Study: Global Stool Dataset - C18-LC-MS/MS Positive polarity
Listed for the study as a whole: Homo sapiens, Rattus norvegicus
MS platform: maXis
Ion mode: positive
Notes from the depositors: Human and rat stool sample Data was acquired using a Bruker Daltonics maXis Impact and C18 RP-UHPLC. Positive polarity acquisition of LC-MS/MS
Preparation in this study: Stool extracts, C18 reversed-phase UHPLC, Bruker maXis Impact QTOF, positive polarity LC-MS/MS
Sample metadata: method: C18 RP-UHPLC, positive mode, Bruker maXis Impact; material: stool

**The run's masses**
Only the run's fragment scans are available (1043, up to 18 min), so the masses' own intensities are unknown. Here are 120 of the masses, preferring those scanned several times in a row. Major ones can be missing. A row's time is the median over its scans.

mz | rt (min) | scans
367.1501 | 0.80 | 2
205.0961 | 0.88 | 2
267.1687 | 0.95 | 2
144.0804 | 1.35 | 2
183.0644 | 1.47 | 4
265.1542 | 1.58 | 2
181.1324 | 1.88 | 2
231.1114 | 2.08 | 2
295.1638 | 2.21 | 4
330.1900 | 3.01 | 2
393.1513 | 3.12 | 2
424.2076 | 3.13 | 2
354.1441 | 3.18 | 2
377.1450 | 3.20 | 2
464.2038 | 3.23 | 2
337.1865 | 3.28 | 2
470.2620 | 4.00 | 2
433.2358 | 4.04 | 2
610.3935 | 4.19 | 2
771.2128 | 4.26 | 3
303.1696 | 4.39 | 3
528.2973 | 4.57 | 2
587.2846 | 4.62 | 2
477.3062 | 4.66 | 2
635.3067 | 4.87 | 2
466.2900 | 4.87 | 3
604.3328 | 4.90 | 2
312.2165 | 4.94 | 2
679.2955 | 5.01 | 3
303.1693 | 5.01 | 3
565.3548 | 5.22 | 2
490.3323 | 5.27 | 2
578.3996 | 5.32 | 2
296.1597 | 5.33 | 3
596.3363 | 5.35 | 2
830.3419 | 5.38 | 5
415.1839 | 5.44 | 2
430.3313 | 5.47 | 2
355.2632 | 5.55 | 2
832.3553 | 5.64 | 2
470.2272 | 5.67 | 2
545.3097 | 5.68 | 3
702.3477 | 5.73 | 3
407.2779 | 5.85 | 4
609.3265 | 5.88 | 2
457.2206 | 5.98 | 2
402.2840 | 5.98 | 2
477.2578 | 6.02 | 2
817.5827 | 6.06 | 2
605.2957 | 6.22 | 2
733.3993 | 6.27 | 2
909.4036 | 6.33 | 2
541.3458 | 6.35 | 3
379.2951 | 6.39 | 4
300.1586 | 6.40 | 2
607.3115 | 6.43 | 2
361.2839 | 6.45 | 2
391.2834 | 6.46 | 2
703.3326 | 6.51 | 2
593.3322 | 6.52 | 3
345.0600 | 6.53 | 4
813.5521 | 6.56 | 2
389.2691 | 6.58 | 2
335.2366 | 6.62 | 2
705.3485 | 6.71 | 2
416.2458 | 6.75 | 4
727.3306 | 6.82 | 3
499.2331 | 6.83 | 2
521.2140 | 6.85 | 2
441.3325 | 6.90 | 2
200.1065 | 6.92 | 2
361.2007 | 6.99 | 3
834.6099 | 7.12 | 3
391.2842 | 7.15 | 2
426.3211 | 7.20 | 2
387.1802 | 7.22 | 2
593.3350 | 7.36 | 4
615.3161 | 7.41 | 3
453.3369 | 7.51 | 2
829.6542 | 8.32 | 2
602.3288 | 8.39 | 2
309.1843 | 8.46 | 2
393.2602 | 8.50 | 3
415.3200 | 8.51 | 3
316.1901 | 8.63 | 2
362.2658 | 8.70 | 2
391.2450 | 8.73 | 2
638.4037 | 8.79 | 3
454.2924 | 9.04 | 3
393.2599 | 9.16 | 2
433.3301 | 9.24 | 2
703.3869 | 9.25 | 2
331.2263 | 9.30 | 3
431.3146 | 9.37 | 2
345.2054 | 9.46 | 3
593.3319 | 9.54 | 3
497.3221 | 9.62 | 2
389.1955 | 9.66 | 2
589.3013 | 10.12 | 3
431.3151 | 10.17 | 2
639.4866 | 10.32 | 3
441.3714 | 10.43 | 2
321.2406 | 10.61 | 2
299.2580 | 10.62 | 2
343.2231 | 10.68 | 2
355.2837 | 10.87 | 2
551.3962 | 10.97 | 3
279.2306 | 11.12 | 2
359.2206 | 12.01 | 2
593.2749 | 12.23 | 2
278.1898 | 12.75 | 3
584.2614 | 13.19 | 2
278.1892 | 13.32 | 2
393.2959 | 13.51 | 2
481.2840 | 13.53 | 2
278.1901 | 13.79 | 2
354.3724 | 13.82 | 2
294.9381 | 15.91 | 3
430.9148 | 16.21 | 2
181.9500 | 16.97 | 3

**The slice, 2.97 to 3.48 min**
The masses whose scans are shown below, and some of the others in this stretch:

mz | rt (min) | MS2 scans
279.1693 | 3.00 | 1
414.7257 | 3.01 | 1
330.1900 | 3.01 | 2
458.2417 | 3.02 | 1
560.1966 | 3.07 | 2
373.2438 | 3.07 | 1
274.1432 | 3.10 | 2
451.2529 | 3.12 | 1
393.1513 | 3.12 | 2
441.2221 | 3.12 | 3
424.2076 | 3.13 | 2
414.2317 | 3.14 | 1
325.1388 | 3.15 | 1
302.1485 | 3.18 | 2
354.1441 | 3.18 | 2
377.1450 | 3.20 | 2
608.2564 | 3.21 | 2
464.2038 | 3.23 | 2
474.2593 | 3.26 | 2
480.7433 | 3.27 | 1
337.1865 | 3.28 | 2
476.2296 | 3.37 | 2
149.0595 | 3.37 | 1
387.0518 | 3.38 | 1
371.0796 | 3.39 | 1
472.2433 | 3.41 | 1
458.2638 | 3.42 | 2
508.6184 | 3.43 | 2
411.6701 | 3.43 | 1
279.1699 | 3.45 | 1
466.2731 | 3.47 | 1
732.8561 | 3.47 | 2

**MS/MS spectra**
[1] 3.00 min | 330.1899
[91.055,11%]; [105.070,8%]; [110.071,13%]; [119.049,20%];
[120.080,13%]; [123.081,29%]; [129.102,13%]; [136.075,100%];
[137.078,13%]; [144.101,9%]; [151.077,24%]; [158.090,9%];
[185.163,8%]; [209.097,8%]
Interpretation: Low-mass fragments fit 129.102 C6H13N2O+, 123.081 C8H11O+, 120.080 C8H10N+, 105.070 C8H9+. No formula scored well. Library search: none.

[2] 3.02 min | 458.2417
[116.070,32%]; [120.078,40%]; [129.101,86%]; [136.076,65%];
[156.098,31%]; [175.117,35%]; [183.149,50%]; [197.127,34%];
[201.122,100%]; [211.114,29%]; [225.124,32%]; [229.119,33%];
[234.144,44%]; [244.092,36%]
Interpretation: Low-mass fragments fit 116.070 C5H10NO2+. No formula scored well. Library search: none.

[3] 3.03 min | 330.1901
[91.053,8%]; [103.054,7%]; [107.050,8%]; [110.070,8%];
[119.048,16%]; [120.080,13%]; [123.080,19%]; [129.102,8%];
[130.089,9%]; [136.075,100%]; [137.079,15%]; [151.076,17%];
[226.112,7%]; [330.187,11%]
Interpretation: Low-mass fragments fit 120.080 C8H10N+, 110.070 C5H8N3+, 103.054 C8H7+. No formula scored well. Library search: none.

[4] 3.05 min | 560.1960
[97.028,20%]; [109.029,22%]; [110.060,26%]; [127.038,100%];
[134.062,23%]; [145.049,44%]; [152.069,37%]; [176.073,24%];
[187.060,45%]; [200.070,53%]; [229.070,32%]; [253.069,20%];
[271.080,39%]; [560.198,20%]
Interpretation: Ion formula probably C24H34NO14+.
Peak formulas, by exact mass: 97.028 C5H5O2+ | 109.029 C6H5O2+ | 127.038 C6H7O3+ | 145.049 C6H9O4+ | 152.069 C8H10NO2+ | 187.060 C8H11O5+ | 200.070 C12H10NO2+ | 229.070 C10H13O6+ | 253.069 C12H13O6+ | 271.080 C12H15O7+ | 560.198 precursor

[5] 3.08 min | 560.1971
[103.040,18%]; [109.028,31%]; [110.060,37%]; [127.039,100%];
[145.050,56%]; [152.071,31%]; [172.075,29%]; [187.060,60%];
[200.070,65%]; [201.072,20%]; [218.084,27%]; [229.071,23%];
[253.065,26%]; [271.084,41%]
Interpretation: Ion formula probably C24H34NO14+.
Peak formulas, by exact mass: 109.028 C6H5O2+ | 127.039 C6H7O3+ | 145.050 C6H9O4+ | 152.071 C8H10NO2+ | 172.075 C11H10NO+ | 187.060 C8H11O5+ | 200.070 C12H10NO2+ | 229.071 C10H13O6+ | 271.084 C15H13NO4+•

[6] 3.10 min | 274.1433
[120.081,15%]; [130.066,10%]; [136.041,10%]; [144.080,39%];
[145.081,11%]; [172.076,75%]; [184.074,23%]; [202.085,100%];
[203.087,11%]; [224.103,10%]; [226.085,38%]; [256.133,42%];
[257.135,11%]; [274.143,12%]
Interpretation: Ion C16H20NO3+, likely [M+H]+ of C16H19NO3; structure open. Class: Quinolines and derivatives.
Peak formulas, by exact mass: 120.081 C8H10N+ | 130.066 C9H8N+ | 144.080 C10H10N+ | 202.085 C12H12NO2+ | 226.085 C14H12NO2+ | 256.133 C16H18NO2+ | 274.143 precursor
Candidates, with the chance of each: COc1c(CC2OC2(C)C)c(=O)n(C)c2ccccc12 as [M+H]+ (0.14) | Edulinine, COc1c(CC(O)C(C)(C)O)c(=O)n(C)c2ccccc12 as [M+H-H2O]+ (0.11) | Orijanone, COc1c(CC(=O)C(C)C)c(=O)n(C)c2ccccc12 as [M+H]+ (0.11) | COc1c2c(nc3c(C)cccc13)OC(C(C)(C)O)C2 as [M+H]+ (in silico) (0.06) | something else (0.58)

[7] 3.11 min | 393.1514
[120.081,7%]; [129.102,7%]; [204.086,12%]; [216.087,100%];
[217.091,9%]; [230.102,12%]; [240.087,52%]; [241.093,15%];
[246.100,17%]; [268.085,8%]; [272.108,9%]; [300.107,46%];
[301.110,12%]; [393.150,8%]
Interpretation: Tentatively COC(=O)NC(C(=O)OC)C(O)Cc1c(C)nc2n(C)c3nc[nH]c3c(=O)n12 (C16H20N6O6, [M+H]+).
Peak formulas, by exact mass: 120.081 C8H10N+ | 129.102 C6H13N2O+ | 246.100 C13H14N2O3+• | 300.107 C14H14N5O3+ | 393.150 precursor
Candidates for C16H20N6O6 [M+H]+, with the chance of each: COC(=O)NC(C(=O)OC)C(O)Cc1c(C)nc2n(C)c3nc[nH]c3c(=O)n12 (0.63) | COC(=O)NC(CC(O)c1c(C)nc2n(C)c3nc[nH]c3c(=O)n12)C(=O)OC (in silico) (0.03) | something else (0.34)

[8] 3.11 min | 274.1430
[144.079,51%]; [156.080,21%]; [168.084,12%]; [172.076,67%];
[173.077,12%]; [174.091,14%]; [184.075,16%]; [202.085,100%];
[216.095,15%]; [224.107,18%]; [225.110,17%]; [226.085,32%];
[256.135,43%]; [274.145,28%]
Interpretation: The ion is C16H20NO3+.
Peak formulas, by exact mass: 144.079 C10H10N+ | 156.080 C11H10N+ | 172.076 C11H10NO+ | 174.091 C11H12NO+ | 184.075 C12H10NO+ | 202.085 C12H12NO2+ | 224.107 C15H14NO+ | 226.085 C14H12NO2+ | 274.145 precursor

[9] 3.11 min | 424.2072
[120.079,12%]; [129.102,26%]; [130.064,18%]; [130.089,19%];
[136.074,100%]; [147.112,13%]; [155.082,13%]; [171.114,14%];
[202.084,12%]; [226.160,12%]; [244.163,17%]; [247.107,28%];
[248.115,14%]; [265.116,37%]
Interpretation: Ion formula probably C20H30N3O7+. This scan alone may not settle the call.
Peak formulas, by exact mass: 120.079 C8H10N+ | 129.102 C6H13N2O+ | 130.064 C9H8N+ | 136.074 C8H10NO+ | 147.112 C6H15N2O2+ | 155.082 C7H11N2O2+ | 202.084 C12H12NO2+ | 244.163 C11H22N3O3+ | 247.107 C13H15N2O3+ | 248.115 C13H16N2O3+• | 265.116 C13H17N2O4+
Candidates for C20H29N3O7 [M+H]+, with the chance of each: Tyr-Glu-Ile, CCC(C)C(NC(=O)C(CCC(=O)O)NC(=O)C(N)Cc1ccc(O)cc1)C(=O)O (0.12) | Glu-Tyr-Ile, CCC(C)C(NC(=O)C(Cc1ccc(O)cc1)NC(=O)C(N)CCC(=O)O)C(=O)O (0.09) | Glu-Tyr-Leu, CC(C)CC(NC(=O)C(Cc1ccc(O)cc1)NC(=O)C(N)CCC(=O)O)C(=O)O (0.06) | Tyr-Glu-Leu, CC(C)CC(NC(=O)C(CCC(=O)O)NC(=O)C(N)Cc1ccc(O)cc1)C(=O)O (0.04) | something else (0.69)

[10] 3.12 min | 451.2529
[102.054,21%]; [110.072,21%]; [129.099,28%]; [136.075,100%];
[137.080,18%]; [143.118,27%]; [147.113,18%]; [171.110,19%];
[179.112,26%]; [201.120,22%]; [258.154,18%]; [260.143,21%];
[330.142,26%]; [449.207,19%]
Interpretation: Ion formula probably C20H36N4NaO6+. Another ion of the same compound would help confirm this.
Peak formulas, by exact mass: 102.054 C4H8NO2+ | 136.075 C8H10NO+ | 143.118 C7H15N2O+ | 171.110 C6H16N2NaO2+ | 201.120 C7H18N2NaO3+

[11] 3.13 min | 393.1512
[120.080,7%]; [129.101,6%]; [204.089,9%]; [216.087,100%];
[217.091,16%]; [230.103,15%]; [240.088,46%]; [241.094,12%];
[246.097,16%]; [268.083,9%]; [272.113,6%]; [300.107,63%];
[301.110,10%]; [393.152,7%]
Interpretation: Tentatively COC(=O)NC(C(=O)OC)C(O)Cc1c(C)nc2n(C)c3nc[nH]c3c(=O)n12 (C16H20N6O6, [M+H]+). Class: Carboxylic acids and derivatives.
Peak formulas, by exact mass: 120.080 C8H10N+ | 129.101 C6H13N2O+ | 230.103 C11H12N5O+ | 240.088 C12H10N5O+ | 300.107 C14H14N5O3+ | 393.152 precursor
Candidates for C16H20N6O6 [M+H]+, with the chance of each: COC(=O)NC(C(=O)OC)C(O)Cc1c(C)nc2n(C)c3nc[nH]c3c(=O)n12 (0.63) | COC(=O)NC(CC(O)c1c(C)nc2n(C)c3nc[nH]c3c(=O)n12)C(=O)OC (in silico) (0.03) | something else (0.34)

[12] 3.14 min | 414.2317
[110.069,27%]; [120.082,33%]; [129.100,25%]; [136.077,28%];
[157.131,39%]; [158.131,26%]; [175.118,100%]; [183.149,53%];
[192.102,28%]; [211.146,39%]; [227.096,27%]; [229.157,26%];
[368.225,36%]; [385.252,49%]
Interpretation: Precursor loses CH2O2 to 368.225. No formula scored well. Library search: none.

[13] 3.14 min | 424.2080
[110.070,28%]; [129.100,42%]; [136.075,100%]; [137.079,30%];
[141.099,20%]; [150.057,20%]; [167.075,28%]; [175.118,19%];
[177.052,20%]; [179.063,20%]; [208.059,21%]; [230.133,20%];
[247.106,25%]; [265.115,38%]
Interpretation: Ion formula probably C20H30N3O7+. This scan alone may not settle the call.
Peak formulas, by exact mass: 110.070 C5H8N3+ | 136.075 C8H10NO+ | 177.052 C8H7N3O2+• | 208.059 C10H10NO4+ | 247.106 C13H15N2O3+
Candidates for C20H29N3O7 [M+H]+, with the chance of each: Tyr-Glu-Ile, CCC(C)C(NC(=O)C(CCC(=O)O)NC(=O)C(N)Cc1ccc(O)cc1)C(=O)O (0.12) | Glu-Tyr-Ile, CCC(C)C(NC(=O)C(Cc1ccc(O)cc1)NC(=O)C(N)CCC(=O)O)C(=O)O (0.09) | Glu-Tyr-Leu, CC(C)CC(NC(=O)C(Cc1ccc(O)cc1)NC(=O)C(N)CCC(=O)O)C(=O)O (0.06) | Tyr-Glu-Leu, CC(C)CC(NC(=O)C(CCC(=O)O)NC(=O)C(N)Cc1ccc(O)cc1)C(=O)O (0.04) | something else (0.69)

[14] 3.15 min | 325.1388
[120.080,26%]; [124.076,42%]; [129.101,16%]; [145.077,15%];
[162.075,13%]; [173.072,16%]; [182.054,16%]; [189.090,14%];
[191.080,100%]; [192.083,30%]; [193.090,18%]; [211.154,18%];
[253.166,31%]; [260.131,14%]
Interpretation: Ion formula probably C15H21N2O6+. The call may need more than this one scan.

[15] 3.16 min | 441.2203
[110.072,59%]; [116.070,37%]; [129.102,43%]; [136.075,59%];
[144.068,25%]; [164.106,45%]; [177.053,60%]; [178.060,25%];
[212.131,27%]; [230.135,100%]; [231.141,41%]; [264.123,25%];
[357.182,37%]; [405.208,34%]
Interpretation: Low-mass fragments fit 116.070 C5H10NO2+. No formula scored well. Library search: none.

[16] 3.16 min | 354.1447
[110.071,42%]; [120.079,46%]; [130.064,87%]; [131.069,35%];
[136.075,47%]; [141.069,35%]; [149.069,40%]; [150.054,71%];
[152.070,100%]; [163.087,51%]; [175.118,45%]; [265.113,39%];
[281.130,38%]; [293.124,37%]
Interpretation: Ion formula probably C19H20N3O4+. This scan alone may not settle the call.

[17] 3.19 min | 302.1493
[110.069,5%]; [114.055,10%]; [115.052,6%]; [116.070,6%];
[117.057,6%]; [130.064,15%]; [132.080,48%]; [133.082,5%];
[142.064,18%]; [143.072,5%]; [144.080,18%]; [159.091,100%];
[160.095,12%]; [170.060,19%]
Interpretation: The ion is C16H20N3O3+. Class: Carboxylic acids and derivatives.
Peak formulas, by exact mass: 114.055 C5H8NO2+ | 116.070 C5H10NO2+ | 130.064 C9H8N+ | 132.080 C9H10N+ | 142.064 C10H8N+ | 144.080 C10H10N+ | 159.091 C10H11N2+ | 170.060 C11H8NO+

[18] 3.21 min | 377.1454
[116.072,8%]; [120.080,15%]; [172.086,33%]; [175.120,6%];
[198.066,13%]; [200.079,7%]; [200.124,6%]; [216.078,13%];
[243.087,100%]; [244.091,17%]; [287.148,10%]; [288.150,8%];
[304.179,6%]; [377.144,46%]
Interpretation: Tentatively Riboflavin, Cc1cc2nc3c(=O)[nH]c(=O)nc-3n(CC(O)C(O)C(O)CO)c2cc1C (C17H20N4O6, [M+H]+). Class: Pteridines and derivatives.
Peak formulas, by exact mass: 120.080 C8H10N+ | 172.086 C10H10N3+ | 198.066 C11H8N3O+ | 216.078 C13H12O3+• | 287.148 C15H19N4O2+ | 377.144 precursor
Candidates for C17H20N4O6 [M+H]+, with the chance of each: Riboflavin, Cc1cc2nc3c(=O)[nH]c(=O)nc-3n(CC(O)C(O)C(O)CO)c2cc1C (0.66) | Cc1cc2nc(-c3nnco3)c(=O)n(CC(O)C(O)C(O)CO)c2cc1C (0.09) | Cc1cc2nc3[nH]c(=O)n(CC(O)C(O)C(O)CO)c(=O)c3nc2cc1C (0.06) | Cc1cccc2c1nc1c(=O)n(C)c(=O)nc-1n2CC(O)C(O)C(O)CO (0.06) | something else (0.13)

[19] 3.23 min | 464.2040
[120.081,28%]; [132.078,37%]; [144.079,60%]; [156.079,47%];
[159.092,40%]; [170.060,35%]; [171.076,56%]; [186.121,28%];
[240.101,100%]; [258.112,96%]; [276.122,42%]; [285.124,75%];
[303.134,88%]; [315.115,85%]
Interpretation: Ion C22H30N3O8+, likely [M+H]+ of C22H29N3O8; structure open. This scan alone may not settle the call.
Peak formulas, by exact mass: 120.081 C8H10N+ | 144.079 C10H10N+ | 156.079 C11H10N+ | 159.092 C10H11N2+ | 170.060 C11H8NO+ | 171.076 C7H11N2O3+ | 240.101 C15H14NO2+ | 258.112 C15H16NO3+ | 276.122 C15H18NO4+ | 285.124 C16H17N2O3+ | 303.134 C16H19N2O4+ | 315.115 C13H19N2O7+

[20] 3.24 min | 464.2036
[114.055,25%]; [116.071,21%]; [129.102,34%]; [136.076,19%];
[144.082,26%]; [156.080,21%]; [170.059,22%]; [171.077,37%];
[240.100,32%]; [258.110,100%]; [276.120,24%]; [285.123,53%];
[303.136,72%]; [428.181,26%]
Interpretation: Ion C22H30N3O8+, likely [M+H]+ of C22H29N3O8; structure open. This scan alone may not settle the call.
Peak formulas, by exact mass: 114.055 C5H8NO2+ | 116.071 C5H10NO2+ | 129.102 C6H13N2O+ | 136.076 C8H10NO+ | 156.080 C11H10N+ | 170.059 C11H8NO+ | 171.077 C10H9N3+• | 240.100 C15H14NO2+ | 258.110 C15H16NO3+ | 276.120 C15H18NO4+ | 285.123 C16H17N2O3+ | 303.136 C21H19O2+ | 428.181 C22H26N3O6+
Candidates for C22H29N3O8 [M+H]+, with the chance of each: O=C(CNC(Cc1c[nH]c2ccccc12)C(=O)N1CCCC1C(=O)O)C(O)C(O)C(O)CO (in silico) (0.07) | NC(Cc1cn(C2OC(CO)C(O)C(O)C2O)c2ccccc12)C(=O)N1CCCC1C(=O)O (in silico) (0.03) | something else (0.90)

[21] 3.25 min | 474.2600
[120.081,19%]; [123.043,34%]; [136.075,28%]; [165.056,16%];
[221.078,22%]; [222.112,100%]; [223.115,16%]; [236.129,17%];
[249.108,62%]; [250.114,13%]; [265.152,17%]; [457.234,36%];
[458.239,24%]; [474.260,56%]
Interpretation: Ion C25H36N3O6+, likely [M+H]+ of C25H35N3O6; structure open.
Peak formulas, by exact mass: 120.081 C8H10N+ | 123.043 C7H7O2+ | 136.075 C8H10NO+ | 165.056 C12H7N+• | 222.112 C12H16NO3+ | 236.129 C16H16N2+• | 249.108 C9H17N2O6+ | 265.152 C14H21N2O3+ | 457.234 C25H33N2O6+ | 458.239 C25H34N2O6+• | 474.260 precursor

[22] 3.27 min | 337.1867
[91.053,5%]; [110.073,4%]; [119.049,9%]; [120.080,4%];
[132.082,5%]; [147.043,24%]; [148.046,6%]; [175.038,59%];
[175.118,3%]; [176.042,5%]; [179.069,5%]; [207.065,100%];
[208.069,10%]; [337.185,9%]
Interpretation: Tentatively Sinapoylagmatine, COc1cc(C=CC(=O)NCCCCN=C(N)N)cc(OC)c1O (C16H24N4O4, [M+H]+). Class: Cinnamic acids and derivatives.
Peak formulas, by exact mass: 91.053 C7H7+ | 119.049 C8H7O+ | 147.043 C9H7O2+ | 175.038 C10H7O3+ | 179.069 C10H11O3+ | 207.065 C11H11O4+ | 337.185 precursor
Candidates for C16H24N4O4 [M+H]+, with the chance of each: Sinapoylagmatine, COc1cc(C=CC(=O)NCCCCN=C(N)N)cc(OC)c1O (0.64) | something else (0.36)

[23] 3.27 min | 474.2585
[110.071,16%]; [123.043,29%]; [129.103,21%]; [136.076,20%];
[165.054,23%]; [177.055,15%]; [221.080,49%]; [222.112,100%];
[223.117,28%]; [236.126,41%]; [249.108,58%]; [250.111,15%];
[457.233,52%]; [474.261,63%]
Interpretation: Ion C25H36N3O6+, likely [M+H]+ of C25H35N3O6; structure open.
Peak formulas, by exact mass: 110.071 C5H8N3+ | 123.043 C7H7O2+ | 136.076 C8H10NO+ | 165.054 C9H9O3+ | 177.055 C10H9O3+ | 221.080 C12H13O4+ | 222.112 C12H16NO3+ | 236.126 C13H18NO3+ | 249.108 C9H17N2O6+ | 457.233 C25H33N2O6+ | 474.261 precursor
Candidates for C25H35N3O6 [M+H]+, with the chance of each: NCCCN(CCCCNC(=O)CCc1ccc(O)c(O)c1)C(=O)CCc1ccc(O)c(O)c1 (0.30) | Di-dihydrocaffeoyl spermidine, O=C(CCc1ccc(O)c(O)c1)NCCCCNCCCNC(=O)CCc1ccc(O)c(O)c1 (0.27) | NCCCNCCCCN(C(=O)CCc1ccc(O)c(O)c1)C(=O)CCc1ccc(O)c(O)c1 (0.11) | NCCCCN(CCCNC(=O)CCc1ccc(O)c(O)c1)C(=O)CCc1ccc(O)c(O)c1 (0.08) | something else (0.24)

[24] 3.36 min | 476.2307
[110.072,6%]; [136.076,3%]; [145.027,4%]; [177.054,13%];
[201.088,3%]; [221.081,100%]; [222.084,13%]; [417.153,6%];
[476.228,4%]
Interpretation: Ion formula probably C25H34NO8+.
Peak formulas, by exact mass: 145.027 C9H5O2+ | 177.054 C10H9O3+ | 221.081 C12H13O4+ | 417.153 C22H25O8+ | 476.228 precursor

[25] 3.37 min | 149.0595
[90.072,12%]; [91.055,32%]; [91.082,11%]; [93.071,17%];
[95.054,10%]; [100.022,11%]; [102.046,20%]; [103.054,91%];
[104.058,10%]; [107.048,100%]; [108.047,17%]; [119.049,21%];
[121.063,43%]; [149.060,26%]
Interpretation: Ion C9H9O2+, likely [M+H]+ of C9H8O2; structure open.
Peak formulas, by exact mass: 91.055 C7H7+ | 93.071 C7H9+ | 102.046 C8H6+• | 103.054 C8H7+ | 107.048 C7H7O+ | 119.049 C8H7O+ | 121.063 C8H9O+ | 149.060 precursor

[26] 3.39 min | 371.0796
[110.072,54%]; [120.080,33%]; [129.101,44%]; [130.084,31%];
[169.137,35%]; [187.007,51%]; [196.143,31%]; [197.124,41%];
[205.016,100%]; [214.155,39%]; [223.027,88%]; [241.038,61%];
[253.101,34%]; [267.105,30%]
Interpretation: Low-mass fragments fit 120.080 C8H10N+. No formula scored well. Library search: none.

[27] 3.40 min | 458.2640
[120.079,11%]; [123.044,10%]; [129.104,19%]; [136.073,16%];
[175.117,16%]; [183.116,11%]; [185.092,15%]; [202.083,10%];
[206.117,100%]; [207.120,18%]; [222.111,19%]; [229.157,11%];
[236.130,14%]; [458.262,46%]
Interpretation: Ion C25H36N3O5+, likely [M+H]+ of C25H35N3O5; structure open. Class: Phenols. This scan alone may not settle the call.
Peak formulas, by exact mass: 123.044 C7H7O2+ | 183.116 C14H15+ | 185.092 C8H13N2O3+ | 206.117 C12H16NO2+ | 222.111 C12H16NO3+ | 229.157 C16H21O+ | 236.130 C16H16N2+• | 458.262 precursor

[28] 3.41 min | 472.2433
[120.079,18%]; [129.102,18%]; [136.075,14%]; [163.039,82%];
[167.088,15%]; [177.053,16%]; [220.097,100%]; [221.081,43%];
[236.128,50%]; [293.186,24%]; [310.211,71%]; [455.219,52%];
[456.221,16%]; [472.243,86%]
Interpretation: Ion C25H34N3O6+, likely [M+H]+ of C25H33N3O6; structure open.
Peak formulas, by exact mass: 120.079 C8H10N+ | 129.102 C6H13N2O+ | 136.075 C8H10NO+ | 163.039 C9H7O3+ | 177.053 C10H9O3+ | 220.097 C12H14NO3+ | 221.081 C12H13O4+ | 236.128 C13H18NO3+ | 293.186 C16H25N2O3+ | 310.211 C16H28N3O3+ | 455.219 C25H31N2O6+ | 472.243 precursor
Candidates for C25H33N3O6 [M+H]+, with the chance of each: O=C(C=Cc1ccc(O)c(O)c1)NCCCNCCCCNC(=O)CCc1ccc(O)c(O)c1 (0.44) | NCCCNCCCCN(C(=O)C=Cc1ccc(O)c(O)c1)C(=O)CCc1ccc(O)c(O)c1 (0.11) | NCCCN(CCCCNC(=O)CCc1ccc(O)c(O)c1)C(=O)C=Cc1ccc(O)c(O)c1 (in silico) (0.04) | something else (0.41)

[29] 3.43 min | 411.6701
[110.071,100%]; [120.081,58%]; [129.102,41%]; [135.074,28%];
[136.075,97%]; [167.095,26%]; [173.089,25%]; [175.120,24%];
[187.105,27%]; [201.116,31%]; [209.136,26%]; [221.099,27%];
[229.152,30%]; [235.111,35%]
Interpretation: Low-mass fragments fit 129.102 C6H13N2O+, 120.081 C8H10N+. No formula scored well. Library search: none.

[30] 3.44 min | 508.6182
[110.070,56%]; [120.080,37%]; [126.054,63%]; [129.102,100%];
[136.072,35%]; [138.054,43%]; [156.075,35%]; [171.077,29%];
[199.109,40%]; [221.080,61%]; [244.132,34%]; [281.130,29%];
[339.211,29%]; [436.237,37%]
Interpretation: Low-mass fragments fit 120.080 C8H10N+. No formula scored well. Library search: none.

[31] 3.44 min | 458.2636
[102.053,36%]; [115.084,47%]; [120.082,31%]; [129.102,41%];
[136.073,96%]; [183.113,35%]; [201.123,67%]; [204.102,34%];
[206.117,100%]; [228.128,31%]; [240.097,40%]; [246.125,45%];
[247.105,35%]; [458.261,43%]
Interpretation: Ion C25H36N3O5+, likely [M+H]+ of C25H35N3O5; structure open. Class: Phenols. This scan alone may not settle the call.
Peak formulas, by exact mass: 129.102 C6H13N2O+ | 183.113 C9H15N2O2+ | 201.123 C9H17N2O3+ | 204.102 C12H14NO2+ | 206.117 C12H16NO2+ | 240.097 C10H14N3O4+ | 246.125 C18H16N+ | 247.105 C13H15N2O3+ | 458.261 precursor

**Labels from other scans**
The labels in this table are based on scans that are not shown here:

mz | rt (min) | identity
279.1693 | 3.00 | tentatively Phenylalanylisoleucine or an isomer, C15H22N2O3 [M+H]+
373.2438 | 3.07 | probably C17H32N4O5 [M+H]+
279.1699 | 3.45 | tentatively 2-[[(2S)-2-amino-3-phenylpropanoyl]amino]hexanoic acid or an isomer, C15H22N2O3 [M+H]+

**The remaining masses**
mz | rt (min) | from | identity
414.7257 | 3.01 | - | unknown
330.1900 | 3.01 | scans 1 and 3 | unknown
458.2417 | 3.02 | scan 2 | unknown
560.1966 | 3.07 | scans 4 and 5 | tentatively C24H34NO14+
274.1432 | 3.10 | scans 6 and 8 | probably C16H19NO3 [M+H]+
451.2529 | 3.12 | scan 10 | tentatively C20H36N4NaO6+
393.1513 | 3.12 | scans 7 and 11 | tentatively COC(=O)NC(C(=O)OC)C(O)Cc1c(C)nc2n(C)c3nc[nH]c3c(=O)n12, C16H20N6O6 [M+H]+
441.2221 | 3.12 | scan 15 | unknown
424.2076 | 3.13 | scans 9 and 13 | tentatively C20H30N3O7+
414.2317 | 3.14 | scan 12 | unknown
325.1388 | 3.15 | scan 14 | tentatively C15H21N2O6+
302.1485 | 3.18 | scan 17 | C16H20N3O3+
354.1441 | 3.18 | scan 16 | tentatively C19H20N3O4+
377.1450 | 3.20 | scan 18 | tentatively Riboflavin, C17H20N4O6 [M+H]+
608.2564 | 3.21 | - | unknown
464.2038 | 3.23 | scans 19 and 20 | probably C22H29N3O8 [M+H]+
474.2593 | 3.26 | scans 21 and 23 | probably C25H35N3O6 [M+H]+
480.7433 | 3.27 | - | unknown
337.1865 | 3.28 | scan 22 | tentatively Sinapoylagmatine, C16H24N4O4 [M+H]+
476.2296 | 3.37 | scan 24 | tentatively C25H34NO8+
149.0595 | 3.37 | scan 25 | probably C9H8O2 [M+H]+
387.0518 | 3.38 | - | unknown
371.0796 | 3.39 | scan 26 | unknown
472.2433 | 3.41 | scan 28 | probably C25H33N3O6 [M+H]+
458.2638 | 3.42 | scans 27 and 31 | probably C25H35N3O5 [M+H]+
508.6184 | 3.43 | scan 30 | unknown
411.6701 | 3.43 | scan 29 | unknown
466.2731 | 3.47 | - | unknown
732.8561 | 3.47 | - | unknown